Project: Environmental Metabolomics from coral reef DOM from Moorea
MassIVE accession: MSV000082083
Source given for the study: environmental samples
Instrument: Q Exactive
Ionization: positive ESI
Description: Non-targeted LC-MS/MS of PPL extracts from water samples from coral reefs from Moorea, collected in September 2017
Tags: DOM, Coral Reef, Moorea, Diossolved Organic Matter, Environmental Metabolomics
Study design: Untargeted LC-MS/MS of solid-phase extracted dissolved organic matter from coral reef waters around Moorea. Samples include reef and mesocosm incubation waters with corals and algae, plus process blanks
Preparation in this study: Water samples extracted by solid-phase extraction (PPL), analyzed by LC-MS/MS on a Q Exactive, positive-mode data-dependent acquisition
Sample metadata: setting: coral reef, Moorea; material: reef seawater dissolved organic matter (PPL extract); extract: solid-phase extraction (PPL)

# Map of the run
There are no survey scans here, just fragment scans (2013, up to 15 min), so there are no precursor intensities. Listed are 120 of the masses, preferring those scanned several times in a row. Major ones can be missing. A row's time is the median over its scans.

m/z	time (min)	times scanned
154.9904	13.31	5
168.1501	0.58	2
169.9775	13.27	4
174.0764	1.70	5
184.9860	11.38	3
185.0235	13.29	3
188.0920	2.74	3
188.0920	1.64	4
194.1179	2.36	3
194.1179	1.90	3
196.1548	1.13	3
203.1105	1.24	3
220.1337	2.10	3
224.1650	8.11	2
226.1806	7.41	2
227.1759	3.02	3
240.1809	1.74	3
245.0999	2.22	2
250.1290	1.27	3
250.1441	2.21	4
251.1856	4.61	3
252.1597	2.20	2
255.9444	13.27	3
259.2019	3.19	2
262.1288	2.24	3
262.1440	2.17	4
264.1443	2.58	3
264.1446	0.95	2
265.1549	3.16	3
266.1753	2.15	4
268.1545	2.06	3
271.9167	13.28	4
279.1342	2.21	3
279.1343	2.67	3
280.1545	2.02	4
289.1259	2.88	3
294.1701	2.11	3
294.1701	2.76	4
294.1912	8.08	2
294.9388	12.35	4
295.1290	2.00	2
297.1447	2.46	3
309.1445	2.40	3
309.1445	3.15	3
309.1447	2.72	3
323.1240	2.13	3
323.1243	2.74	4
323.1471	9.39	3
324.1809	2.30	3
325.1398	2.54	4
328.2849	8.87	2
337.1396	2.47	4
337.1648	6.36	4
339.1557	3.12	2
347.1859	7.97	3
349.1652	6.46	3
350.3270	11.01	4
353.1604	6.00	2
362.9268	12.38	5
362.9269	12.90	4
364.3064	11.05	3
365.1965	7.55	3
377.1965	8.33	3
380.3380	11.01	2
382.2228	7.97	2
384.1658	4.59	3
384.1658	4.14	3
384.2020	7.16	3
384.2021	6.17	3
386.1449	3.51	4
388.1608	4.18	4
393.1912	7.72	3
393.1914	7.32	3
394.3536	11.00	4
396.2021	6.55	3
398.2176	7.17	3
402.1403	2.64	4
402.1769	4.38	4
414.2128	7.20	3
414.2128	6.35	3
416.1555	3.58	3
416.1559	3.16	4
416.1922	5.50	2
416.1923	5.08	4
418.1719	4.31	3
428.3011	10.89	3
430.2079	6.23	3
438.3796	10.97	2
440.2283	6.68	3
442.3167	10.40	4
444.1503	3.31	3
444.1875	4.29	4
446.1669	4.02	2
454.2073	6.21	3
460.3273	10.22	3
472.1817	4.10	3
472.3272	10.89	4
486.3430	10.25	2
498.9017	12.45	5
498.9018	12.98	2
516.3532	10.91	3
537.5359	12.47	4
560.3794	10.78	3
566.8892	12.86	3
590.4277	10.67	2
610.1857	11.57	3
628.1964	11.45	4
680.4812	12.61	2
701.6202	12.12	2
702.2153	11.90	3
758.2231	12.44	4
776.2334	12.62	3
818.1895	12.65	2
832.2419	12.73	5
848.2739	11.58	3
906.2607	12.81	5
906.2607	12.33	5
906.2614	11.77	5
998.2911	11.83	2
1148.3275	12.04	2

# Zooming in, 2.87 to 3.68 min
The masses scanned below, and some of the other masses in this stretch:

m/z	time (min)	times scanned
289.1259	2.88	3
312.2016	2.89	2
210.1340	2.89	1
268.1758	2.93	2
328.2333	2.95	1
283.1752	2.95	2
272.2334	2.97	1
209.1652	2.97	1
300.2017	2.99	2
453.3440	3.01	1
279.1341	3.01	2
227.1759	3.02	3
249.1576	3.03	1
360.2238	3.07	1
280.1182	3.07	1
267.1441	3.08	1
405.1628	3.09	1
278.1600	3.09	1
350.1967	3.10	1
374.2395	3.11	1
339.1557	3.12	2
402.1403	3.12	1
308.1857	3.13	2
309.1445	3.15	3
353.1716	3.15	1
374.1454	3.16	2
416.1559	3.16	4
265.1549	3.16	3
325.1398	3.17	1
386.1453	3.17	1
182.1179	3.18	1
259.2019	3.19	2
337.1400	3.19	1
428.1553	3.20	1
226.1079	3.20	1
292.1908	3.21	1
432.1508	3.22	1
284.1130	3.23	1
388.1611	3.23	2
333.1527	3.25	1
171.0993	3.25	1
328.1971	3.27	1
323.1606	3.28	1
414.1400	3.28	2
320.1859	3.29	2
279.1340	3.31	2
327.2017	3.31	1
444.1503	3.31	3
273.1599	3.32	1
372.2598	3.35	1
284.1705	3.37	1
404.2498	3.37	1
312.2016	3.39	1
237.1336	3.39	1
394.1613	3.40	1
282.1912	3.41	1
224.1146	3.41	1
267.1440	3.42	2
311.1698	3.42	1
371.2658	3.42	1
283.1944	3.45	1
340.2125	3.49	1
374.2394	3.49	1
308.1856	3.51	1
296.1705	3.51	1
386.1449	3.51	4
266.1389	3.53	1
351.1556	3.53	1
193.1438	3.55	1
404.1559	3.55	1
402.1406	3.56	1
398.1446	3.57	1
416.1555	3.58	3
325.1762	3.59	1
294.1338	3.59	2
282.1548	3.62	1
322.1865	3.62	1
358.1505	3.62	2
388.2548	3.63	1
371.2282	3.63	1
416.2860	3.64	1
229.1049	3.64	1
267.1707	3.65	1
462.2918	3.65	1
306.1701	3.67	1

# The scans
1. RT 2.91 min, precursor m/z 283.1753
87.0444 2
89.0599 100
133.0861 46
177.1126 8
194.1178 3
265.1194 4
C12H26O7, seen as [M+H]+. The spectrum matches Hexaethylene glycol, OCCOCCOCCOCCOCCOCCO (MSI level 2). Stereochemistry is not determined. Compound class: Organic oxygen compounds / Organooxygen compounds.
Annotated peaks:
- 87.0444: C4H7O2+
- 89.0599: C4H9O2+ from *CCOCCO
- 133.0861: C6H13O3+ from *CCOCCOCCO
- 177.1126: C8H17O4+ from *CCOCCOCCOCCO

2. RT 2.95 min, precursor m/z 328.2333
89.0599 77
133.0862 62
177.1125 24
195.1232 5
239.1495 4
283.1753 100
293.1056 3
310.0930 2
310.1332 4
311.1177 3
Tentatively CCOCCOCCOCCOCCOCCOCCO (C14H30O7, [M+NH4]+). Likely class: Organooxygen compounds.
Possible structures for C14H30O7 [M+NH4]+ (probability):
- CCOCCOCCOCCOCCOCCOCCO (62%)
- something else (38%)
Annotated peaks:
- 89.0599: C4H9O2+
- 133.0862: C6H13O3+
- 177.1125: C8H17O4+
- 195.1232: C8H19O5+
- 239.1495: C10H23O6+ (loss of C4H11NO)
- 283.1753: C12H27O7+ (loss of C2H7N)

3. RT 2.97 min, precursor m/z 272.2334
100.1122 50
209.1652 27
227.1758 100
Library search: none. Tentative formulas, best first: C14H30N3O2+ 0.82. The first would be C14H29N3O2 as [M+H]+. Assuming C14H30N3O2+: assigned ions: 227.1758 C12H23N2O2+, 209.1652 C12H21N2O+, 100.1122 C6H14N+. Losses from the precursor: C2H7N to 227.1758.

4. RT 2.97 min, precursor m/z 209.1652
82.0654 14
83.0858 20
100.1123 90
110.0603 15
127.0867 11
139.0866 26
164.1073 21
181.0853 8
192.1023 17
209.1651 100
Composition C12H21N2O+; not identified further.
Annotated peaks:
- 82.0654: C5H8N+
- 83.0858: C6H11+
- 100.1123: C6H14N+
- 110.0603: C6H8NO+ (loss of C6H13N)
- 127.0867: C6H11N2O+ (loss of C6H10)
- 139.0866: C7H11N2O+ (loss of C5H10)
- 164.1073: C10H14NO+ (loss of C2H7N)
- 209.1651: C12H21N2O+ precursor

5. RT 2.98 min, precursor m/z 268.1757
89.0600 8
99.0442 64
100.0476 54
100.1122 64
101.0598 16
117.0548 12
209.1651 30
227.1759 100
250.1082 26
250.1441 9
Composition C11H26NO6+; not identified further. A better scan would help confirm this.

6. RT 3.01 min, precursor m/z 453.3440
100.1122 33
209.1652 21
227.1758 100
Composition C24H45N4O4+; not identified further.
Annotated peaks:
- 100.1122: C6H14N+
- 209.1652: C12H21N2O+
- 227.1758: C12H23N2O2+

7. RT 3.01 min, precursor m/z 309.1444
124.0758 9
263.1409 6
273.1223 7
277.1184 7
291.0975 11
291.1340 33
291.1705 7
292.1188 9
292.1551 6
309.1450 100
Composition C15H21N2O5+; not identified further.
Annotated peaks:
- 124.0758: C7H10NO+
- 277.1184: C14H17N2O4+ (loss of CH4O)
- 291.1340: C15H19N2O4+ (loss of H2O)
- 292.1188: C15H18NO5+ (loss of NH3)
- 309.1450: C15H21N2O5+ precursor

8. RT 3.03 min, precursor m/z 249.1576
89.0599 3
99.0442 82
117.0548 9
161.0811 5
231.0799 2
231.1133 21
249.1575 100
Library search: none. No formula scored well. Small ions: 99.0442 C5H7O2+.

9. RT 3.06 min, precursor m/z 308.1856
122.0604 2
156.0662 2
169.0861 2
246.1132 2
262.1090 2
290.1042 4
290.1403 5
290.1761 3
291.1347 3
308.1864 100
Ion formula probably C17H26NO4+.

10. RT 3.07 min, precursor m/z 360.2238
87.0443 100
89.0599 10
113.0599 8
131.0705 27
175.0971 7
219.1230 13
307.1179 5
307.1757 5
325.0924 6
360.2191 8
Ion formula probably C14H34NO9+. Another ion of the same compound would help confirm this.
Annotated peaks:
- 87.0443: C4H7O2+
- 89.0599: C4H9O2+
- 113.0599: C6H9O2+
- 131.0705: C6H11O3+
- 175.0971: C8H15O4+
- 307.1757: C14H27O7+ (loss of 2 H2O + NH3)
- 360.2191: C14H34NO9+ precursor

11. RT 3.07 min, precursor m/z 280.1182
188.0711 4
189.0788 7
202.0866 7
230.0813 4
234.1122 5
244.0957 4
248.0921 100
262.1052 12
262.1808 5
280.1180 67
Composition C14H18NO5+; not identified further.
Annotated peaks:
- 188.0711: C11H10NO2+ (loss of C3H8O3)
- 202.0866: C12H12NO2+ (loss of C2H6O3)
- 230.0813: C13H12NO3+
- 234.1122: C13H16NO3+ (loss of CH2O2)
- 248.0921: C13H14NO4+ (loss of CH4O)
- 280.1180: C14H18NO5+ precursor

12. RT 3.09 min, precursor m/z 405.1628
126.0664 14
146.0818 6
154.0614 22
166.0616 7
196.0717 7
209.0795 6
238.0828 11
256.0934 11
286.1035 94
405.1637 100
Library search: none. Tentative formulas, best first: C15H25N4O9+ 0.35. Small ions: 154.0614 C6H8N3O2+, 146.0818 C6H12NO3+, 126.0664 C5H8N3O+.

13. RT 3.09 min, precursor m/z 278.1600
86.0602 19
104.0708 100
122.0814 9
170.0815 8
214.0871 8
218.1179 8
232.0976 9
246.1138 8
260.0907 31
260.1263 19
Ion formula probably C12H24NO6+.
Annotated peaks:
- 86.0602: C4H8NO+
- 104.0708: C4H10NO2+
- 122.0814: C4H12NO3+

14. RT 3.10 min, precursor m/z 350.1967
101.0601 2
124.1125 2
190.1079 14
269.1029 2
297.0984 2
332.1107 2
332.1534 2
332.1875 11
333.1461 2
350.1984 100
Ion formula probably C19H28NO5+. A better scan would help confirm this.
Annotated peaks:
- 101.0601: C5H9O2+
- 124.1125: C8H14N+
- 190.1079: C8H16NO4+
- 332.1875: C19H26NO4+ (loss of H2O)
- 350.1984: C19H28NO5+ precursor

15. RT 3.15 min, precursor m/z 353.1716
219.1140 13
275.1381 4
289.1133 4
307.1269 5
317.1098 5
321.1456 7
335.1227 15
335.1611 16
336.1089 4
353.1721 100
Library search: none. No formula scored well. Losses from the precursor: H2O to 335.1611, CH4O to 321.1456.

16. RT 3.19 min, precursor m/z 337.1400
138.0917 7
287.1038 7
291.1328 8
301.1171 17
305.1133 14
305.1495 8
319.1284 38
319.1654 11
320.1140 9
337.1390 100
Ion formula probably C16H21N2O6+.
Annotated peaks:
- 138.0917: C8H12NO+
- 287.1038: C15H15N2O4+
- 305.1133: C15H17N2O5+ (loss of CH4O)
- 319.1284: C16H19N2O5+ (loss of H2O)
- 320.1140: C16H18NO6+ (loss of NH3)
- 337.1390: C16H21N2O6+ precursor

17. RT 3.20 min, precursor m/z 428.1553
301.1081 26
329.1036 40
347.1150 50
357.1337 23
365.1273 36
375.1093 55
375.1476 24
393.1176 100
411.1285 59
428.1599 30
C19H26NO10+; most likely C19H22O10 as [M+NH4]+. No structure assigned.
Annotated peaks:
- 301.1081: C17H17O5+
- 329.1036: C18H17O6+
- 375.1093: C19H19O8+ (loss of 2 H2O + NH3)
- 393.1176: C19H21O9+ (loss of H2O + NH3)
- 411.1285: C19H23O10+ (loss of NH3)
- 428.1599: C19H26NO10+ precursor

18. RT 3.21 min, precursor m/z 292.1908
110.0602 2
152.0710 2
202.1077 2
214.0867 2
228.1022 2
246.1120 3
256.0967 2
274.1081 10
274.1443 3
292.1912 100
Ion formula probably C17H26NO3+.

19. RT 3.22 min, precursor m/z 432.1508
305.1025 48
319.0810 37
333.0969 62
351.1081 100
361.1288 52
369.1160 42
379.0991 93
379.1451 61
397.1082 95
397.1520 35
C18H26NO11+; most likely C18H22O11 as [M+NH4]+. No structure assigned.
Annotated peaks:
- 305.1025: C16H17O6+
- 319.0810: C16H15O7+
- 333.0969: C17H17O7+
- 351.1081: C17H19O8+

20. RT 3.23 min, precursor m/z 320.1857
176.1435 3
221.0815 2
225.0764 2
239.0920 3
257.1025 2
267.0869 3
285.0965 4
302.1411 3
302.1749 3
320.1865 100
Composition C18H26NO4+; not identified further. A better scan would help confirm this.
Annotated peaks:
- 176.1435: C12H18N+
- 221.0815: C12H13O4+ (loss of C6H13N)
- 302.1749: C18H24NO3+ (loss of H2O)
- 320.1865: C18H26NO4+ precursor

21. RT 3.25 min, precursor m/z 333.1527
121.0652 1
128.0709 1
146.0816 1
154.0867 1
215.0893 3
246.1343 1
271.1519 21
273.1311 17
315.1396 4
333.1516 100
C13H26NaO8+; most likely C13H26O8 as [M+Na]+. No structure assigned. Another ion of the same compound would help confirm this.
Annotated peaks:
- 121.0652: C8H9O+
- 215.0893: C8H16NaO5+
- 271.1519: C12H24NaO5+ (loss of CH2O3)
- 273.1311: C11H22NaO6+ (loss of C2H4O2)
- 333.1516: C13H26NaO8+ precursor

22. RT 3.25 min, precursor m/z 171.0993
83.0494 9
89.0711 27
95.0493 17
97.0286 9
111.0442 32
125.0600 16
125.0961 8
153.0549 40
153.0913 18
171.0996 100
Composition C7H16NaO3+; not identified further. Another ion of the same compound would help confirm this.

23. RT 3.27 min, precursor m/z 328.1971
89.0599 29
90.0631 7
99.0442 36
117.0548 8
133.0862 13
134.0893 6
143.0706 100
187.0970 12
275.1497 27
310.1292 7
Comes out with scan 21, and the two masses fit one molecule, C13H26O8, as [M+Na]+ there and [M+NH4]+ here. Tentatively O=C(O)CCOCCOCCOCCOCCOCCO (C13H26O8, [M+NH4]+). Likely class: Carboxylic acids and derivatives. A better scan would help confirm this.
Possible structures for C13H26O8 [M+NH4]+ (probability):
- O=C(O)CCOCCOCCOCCOCCOCCO (53%)
- something else (47%)
Annotated peaks:
- 89.0599: C4H9O2+
- 99.0442: C5H7O2+
- 117.0548: C5H9O3+
- 133.0862: C6H13O3+
- 143.0706: C7H11O3+
- 275.1497: C13H23O6+ (loss of 2 H2O + NH3)

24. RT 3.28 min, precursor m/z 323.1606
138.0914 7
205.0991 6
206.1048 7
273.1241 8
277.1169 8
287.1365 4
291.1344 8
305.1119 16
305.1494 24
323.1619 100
Ion formula probably C16H23N2O5+.
Annotated peaks:
- 138.0914: C8H12NO+
- 206.1048: C11H14N2O2+•
- 273.1241: C15H17N2O3+
- 291.1344: C15H19N2O4+ (loss of CH4O)
- 305.1494: C16H21N2O4+ (loss of H2O)
- 323.1619: C16H23N2O5+ precursor

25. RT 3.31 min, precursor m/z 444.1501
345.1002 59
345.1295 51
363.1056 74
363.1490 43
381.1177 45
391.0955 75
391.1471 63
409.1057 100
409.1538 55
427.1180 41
Composition C19H26NO11+; not identified further. A better scan would help confirm this.
Annotated peaks:
- 381.1177: C18H21O9+ (loss of CH5NO2)
- 391.1471: C16H25NO10+•

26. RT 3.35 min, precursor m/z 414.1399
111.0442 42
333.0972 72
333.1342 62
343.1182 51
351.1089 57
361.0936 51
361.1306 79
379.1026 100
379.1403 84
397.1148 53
C18H24NO10+; most likely C18H20O10 as [M+NH4]+. No structure assigned.
Annotated peaks:
- 111.0442: C6H7O2+
- 333.0972: C17H17O7+
- 351.1089: C17H19O8+ (loss of CH5NO2)
- 361.0936: C18H17O8+ (loss of 2 H2O + NH3)
- 379.1026: C18H19O9+ (loss of H2O + NH3)
- 397.1148: C18H21O10+ (loss of NH3)

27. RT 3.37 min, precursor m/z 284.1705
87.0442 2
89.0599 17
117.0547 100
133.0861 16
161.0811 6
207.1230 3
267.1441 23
Tentatively COC(=O)COCCOCCOCCOCCO (C11H22O7, [M+NH4]+). Likely class: Carboxylic acids and derivatives.
Possible structures for C11H22O7 [M+NH4]+ (probability):
- COC(=O)COCCOCCOCCOCCO (69%)
- something else (31%)
Annotated peaks:
- 89.0599: C4H9O2+
- 117.0547: C5H9O3+
- 133.0861: C6H13O3+
- 267.1441: C11H23O7+ (loss of NH3)

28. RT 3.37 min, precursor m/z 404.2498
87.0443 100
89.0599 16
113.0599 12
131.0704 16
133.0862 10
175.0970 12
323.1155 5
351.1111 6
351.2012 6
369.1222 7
Ion formula probably C16H38NO10+. Another ion of the same compound would help confirm this.
Annotated peaks:
- 87.0443: C4H7O2+
- 89.0599: C4H9O2+
- 113.0599: C6H9O2+
- 131.0704: C6H11O3+
- 133.0862: C6H13O3+
- 175.0970: C8H15O4+
- 351.2012: C16H31O8+ (loss of 2 H2O + NH3)

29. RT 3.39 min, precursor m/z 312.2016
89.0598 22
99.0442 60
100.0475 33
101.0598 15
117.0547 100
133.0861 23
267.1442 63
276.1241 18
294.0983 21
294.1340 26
C13H30NO7+; most likely C13H26O7 as [M+NH4]+. No structure assigned.
Annotated peaks:
- 89.0598: C4H9O2+
- 99.0442: C5H7O2+
- 101.0598: C5H9O2+
- 117.0547: C5H9O3+
- 133.0861: C6H13O3+
- 267.1442: C11H23O7+ (loss of C2H7N)

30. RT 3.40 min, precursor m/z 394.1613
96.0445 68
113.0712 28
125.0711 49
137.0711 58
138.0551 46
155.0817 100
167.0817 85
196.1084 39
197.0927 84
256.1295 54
Ion formula probably C18H24N3O7+.
Annotated peaks:
- 96.0445: C5H6NO+
- 113.0712: C5H9N2O+
- 125.0711: C6H9N2O+
- 137.0711: C7H9N2O+
- 138.0551: C7H8NO2+
- 155.0817: C7H11N2O2+
- 167.0817: C8H11N2O2+
- 196.1084: C9H14N3O2+
- 197.0927: C9H13N2O3+
- 256.1295: C11H18N3O4+

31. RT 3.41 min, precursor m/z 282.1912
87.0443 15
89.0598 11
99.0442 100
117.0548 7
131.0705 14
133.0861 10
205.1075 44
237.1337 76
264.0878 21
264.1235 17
Ion formula probably C12H28NO6+. A better scan would help confirm this.
Annotated peaks:
- 87.0443: C4H7O2+
- 89.0598: C4H9O2+
- 99.0442: C5H7O2+
- 117.0548: C5H9O3+
- 131.0705: C6H11O3+
- 133.0861: C6H13O3+
- 205.1075: C9H17O5+
- 237.1337: C10H21O6+ (loss of C2H7N)

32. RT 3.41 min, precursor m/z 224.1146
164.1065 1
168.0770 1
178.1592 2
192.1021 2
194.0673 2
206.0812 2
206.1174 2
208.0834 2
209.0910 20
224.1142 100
C9H14N5O2+; most likely C9H13N5O2 as [M+H]+. No structure assigned.
Annotated peaks:
- 168.0770: C7H10N3O2+ (loss of C2H4N2)
- 194.0673: C7H8N5O2+ (loss of C2H6)
- 208.0834: C8H10N5O2+ (loss of CH4)
- 209.0910: C8H11N5O2+•
- 224.1142: C9H14N5O2+ precursor

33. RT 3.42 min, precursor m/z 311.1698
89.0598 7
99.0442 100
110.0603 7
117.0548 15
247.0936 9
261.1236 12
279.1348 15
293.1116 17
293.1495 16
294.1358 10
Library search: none. Tentative formulas, best first: C13H27O8+ 0.19. Small ions: 117.0548 C5H9O3+, 110.0603 C6H8NO+, 99.0442 C5H7O2+, 89.0598 C4H9O2+.

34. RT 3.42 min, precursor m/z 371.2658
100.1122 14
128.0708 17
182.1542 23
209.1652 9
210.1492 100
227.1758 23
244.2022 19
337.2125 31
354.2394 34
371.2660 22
Likely N'-[6-[(6-amino-6-oxohexanoyl)amino]hexyl]hexanediamide, NC(=O)CCCCC(=O)NCCCCCCNC(=O)CCCCC(N)=O (C18H34N4O4, [M+H]+).
Possible structures for C18H34N4O4 [M+H]+ (probability):
- N'-[6-[(6-amino-6-oxohexanoyl)amino]hexyl]hexanediamide, NC(=O)CCCCC(=O)NCCCCCCNC(=O)CCCCC(N)=O (76%)
- something else (24%)
Annotated peaks:
- 100.1122: C6H14N+
- 128.0708: C6H10NO2+ from *C(=O)CCCCC(N)=O
- 182.1542: C11H20NO+
- 209.1652: C12H21N2O+
- 210.1492: C12H20NO2+
- 227.1758: C12H23N2O2+ from *CCCCCCNC(=O)CCCCC(N)=O
- 244.2022: C12H26N3O2+ from *NCCCCCCNC(=O)CCCCC(N)=O
- 354.2394: C18H32N3O4+ (loss of NH3)
- 371.2660: C18H35N4O4+ precursor

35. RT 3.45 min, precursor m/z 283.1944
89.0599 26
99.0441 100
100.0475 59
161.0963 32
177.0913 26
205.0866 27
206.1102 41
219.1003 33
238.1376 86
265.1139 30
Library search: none. No formula scored well. Losses from the precursor: C2H7N to 238.1376.

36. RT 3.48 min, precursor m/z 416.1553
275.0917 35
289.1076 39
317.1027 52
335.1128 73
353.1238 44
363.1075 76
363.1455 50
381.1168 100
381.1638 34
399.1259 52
C18H26NO10+; most likely C18H22O10 as [M+NH4]+. No structure assigned.
Annotated peaks:
- 275.0917: C15H15O5+
- 289.1076: C16H17O5+
- 317.1027: C17H17O6+
- 335.1128: C17H19O7+
- 353.1238: C17H21O8+ (loss of CH5NO2)
- 363.1075: C18H19O8+ (loss of 2 H2O + NH3)

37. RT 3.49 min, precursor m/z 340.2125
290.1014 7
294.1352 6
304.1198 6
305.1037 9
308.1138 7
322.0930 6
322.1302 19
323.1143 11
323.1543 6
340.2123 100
Ion formula probably C18H30NO5+. A better scan would help confirm this.

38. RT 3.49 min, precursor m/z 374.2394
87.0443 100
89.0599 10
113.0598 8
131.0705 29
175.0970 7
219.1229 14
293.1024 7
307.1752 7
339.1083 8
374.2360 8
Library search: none. No formula scored well. Small ions: 131.0705 C6H11O3+, 113.0598 C6H9O2+, 89.0599 C4H9O2+, 87.0443 C4H7O2+.

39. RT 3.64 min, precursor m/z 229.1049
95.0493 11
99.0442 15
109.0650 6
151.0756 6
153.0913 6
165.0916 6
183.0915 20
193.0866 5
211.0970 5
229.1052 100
C9H18NaO5+; most likely C9H18O5 as [M+Na]+. No structure assigned. Another ion of the same compound would help confirm this.
Annotated peaks:
- 95.0493: C6H7O+
- 99.0442: C5H7O2+
- 109.0650: C7H9O+
- 151.0756: C9H11O2+
- 153.0913: C9H13O2+
- 229.1052: C9H18NaO5+ precursor

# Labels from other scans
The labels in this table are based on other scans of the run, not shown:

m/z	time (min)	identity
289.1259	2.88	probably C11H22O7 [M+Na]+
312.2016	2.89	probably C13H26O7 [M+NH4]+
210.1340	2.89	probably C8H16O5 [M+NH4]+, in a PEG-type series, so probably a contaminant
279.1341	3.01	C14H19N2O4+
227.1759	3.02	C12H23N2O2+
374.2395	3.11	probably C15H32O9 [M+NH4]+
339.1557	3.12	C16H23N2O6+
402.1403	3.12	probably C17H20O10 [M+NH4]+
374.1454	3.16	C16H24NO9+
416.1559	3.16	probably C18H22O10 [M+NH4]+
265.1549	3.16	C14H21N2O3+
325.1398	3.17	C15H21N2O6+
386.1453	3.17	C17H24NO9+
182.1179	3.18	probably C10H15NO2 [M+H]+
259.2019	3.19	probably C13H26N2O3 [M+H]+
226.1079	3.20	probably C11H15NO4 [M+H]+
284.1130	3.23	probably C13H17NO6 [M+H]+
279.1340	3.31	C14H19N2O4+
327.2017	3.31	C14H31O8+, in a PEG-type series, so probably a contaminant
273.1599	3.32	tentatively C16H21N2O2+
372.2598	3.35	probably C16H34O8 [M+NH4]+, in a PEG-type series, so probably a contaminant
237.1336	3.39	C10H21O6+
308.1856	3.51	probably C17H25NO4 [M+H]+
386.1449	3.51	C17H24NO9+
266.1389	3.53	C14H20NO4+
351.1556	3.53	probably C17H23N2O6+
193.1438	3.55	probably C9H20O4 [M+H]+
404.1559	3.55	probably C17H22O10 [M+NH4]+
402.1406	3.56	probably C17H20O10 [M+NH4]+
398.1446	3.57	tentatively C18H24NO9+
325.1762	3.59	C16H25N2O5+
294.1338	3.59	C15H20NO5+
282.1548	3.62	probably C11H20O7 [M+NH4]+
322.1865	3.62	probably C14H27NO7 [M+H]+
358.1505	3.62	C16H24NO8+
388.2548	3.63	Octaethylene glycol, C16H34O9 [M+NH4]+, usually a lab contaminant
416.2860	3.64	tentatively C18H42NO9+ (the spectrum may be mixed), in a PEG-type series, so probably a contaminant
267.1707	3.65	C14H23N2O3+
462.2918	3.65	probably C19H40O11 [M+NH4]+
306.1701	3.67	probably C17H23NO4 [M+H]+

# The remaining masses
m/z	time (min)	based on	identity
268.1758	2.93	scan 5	probably C11H26NO6+
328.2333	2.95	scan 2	tentatively CCOCCOCCOCCOCCOCCOCCO, C14H30O7 [M+NH4]+, usually a lab contaminant
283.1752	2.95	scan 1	putatively Hexaethylene glycol, C12H26O7 [M+H]+, usually a lab contaminant
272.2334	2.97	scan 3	unknown
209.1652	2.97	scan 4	C12H21N2O+
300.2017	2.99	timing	probably [M+NH4]+ of the molecule that gives 283.1752 (putatively Hexaethylene glycol), usually a lab contaminant
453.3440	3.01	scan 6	C24H45N4O4+
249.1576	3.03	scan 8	unknown
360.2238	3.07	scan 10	tentatively C14H34NO9+, in a PEG-type series, so probably a contaminant
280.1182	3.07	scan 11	C14H18NO5+
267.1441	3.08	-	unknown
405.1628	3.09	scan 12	unknown
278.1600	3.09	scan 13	tentatively C12H24NO6+
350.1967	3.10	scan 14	tentatively C19H28NO5+
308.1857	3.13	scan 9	tentatively C17H26NO4+
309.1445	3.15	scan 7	C15H21N2O5+
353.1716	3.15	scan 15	unknown
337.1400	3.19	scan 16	tentatively C16H21N2O6+
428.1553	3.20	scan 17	probably C19H22O10 [M+NH4]+
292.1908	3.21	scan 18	tentatively C17H26NO3+
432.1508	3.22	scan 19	probably C18H22O11 [M+NH4]+
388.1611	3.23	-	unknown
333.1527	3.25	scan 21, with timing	probably [M+Na]+ of the molecule that gives 328.1971 (tentatively O=C(O)CCOCCOCCOCCOCCOCCO), usually a lab contaminant
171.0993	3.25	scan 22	probably C7H16NaO3+
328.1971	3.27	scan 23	tentatively O=C(O)CCOCCOCCOCCOCCOCCO, C13H26O8 [M+NH4]+, usually a lab contaminant
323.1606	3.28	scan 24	tentatively C16H23N2O5+
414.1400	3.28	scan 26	probably C18H20O10 [M+NH4]+
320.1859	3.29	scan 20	probably C18H26NO4+
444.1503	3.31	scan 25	probably C19H26NO11+
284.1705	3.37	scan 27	tentatively COC(=O)COCCOCCOCCOCCO, C11H22O7 [M+NH4]+, usually a lab contaminant
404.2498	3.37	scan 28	tentatively C16H38NO10+, in a PEG-type series, so probably a contaminant
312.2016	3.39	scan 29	probably C13H26O7 [M+NH4]+
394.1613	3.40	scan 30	tentatively C18H24N3O7+
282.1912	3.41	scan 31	tentatively C12H28NO6+
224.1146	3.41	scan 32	probably C9H13N5O2 [M+H]+
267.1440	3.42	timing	probably [M+H]+ of the molecule that gives 284.1705 (tentatively COC(=O)COCCOCCOCCOCCO), usually a lab contaminant
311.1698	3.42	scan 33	unknown
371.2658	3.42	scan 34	likely N'-[6-[(6-amino-6-oxohexanoyl)amino]hexyl]hexanediamide, C18H34N4O4 [M+H]+, usually a lab contaminant
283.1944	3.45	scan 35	unknown
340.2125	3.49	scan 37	tentatively C18H30NO5+
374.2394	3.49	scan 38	unknown
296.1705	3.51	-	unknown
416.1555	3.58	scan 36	probably C18H22O10 [M+NH4]+
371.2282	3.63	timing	probably [M+H]+ of the molecule that gives 388.2548 (Octaethylene glycol), usually a lab contaminant
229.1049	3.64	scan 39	probably C9H18O5 [M+Na]+

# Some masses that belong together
- At 2.95 min, 2 masses probably come from one molecule, putatively Hexaethylene glycol (C12H26O7), usually a lab contaminant: 283.1752 [M+H]+ and 300.2017 [M+NH4]+.
- At 3.27 min, 2 masses probably come from one molecule, tentatively O=C(O)CCOCCOCCOCCOCCOCCO (C13H26O8), usually a lab contaminant: 328.1971 [M+NH4]+ and 333.1527 [M+Na]+.
- At 3.37 min, 2 masses probably come from one molecule, tentatively COC(=O)COCCOCCOCCOCCO (C11H22O7), usually a lab contaminant: 284.1705 [M+NH4]+ and 267.1440 [M+H]+.
- At 3.63 min, 2 masses probably come from one molecule, Octaethylene glycol (C16H34O9), usually a lab contaminant: 388.2548 [M+NH4]+ and 371.2282 [M+H]+.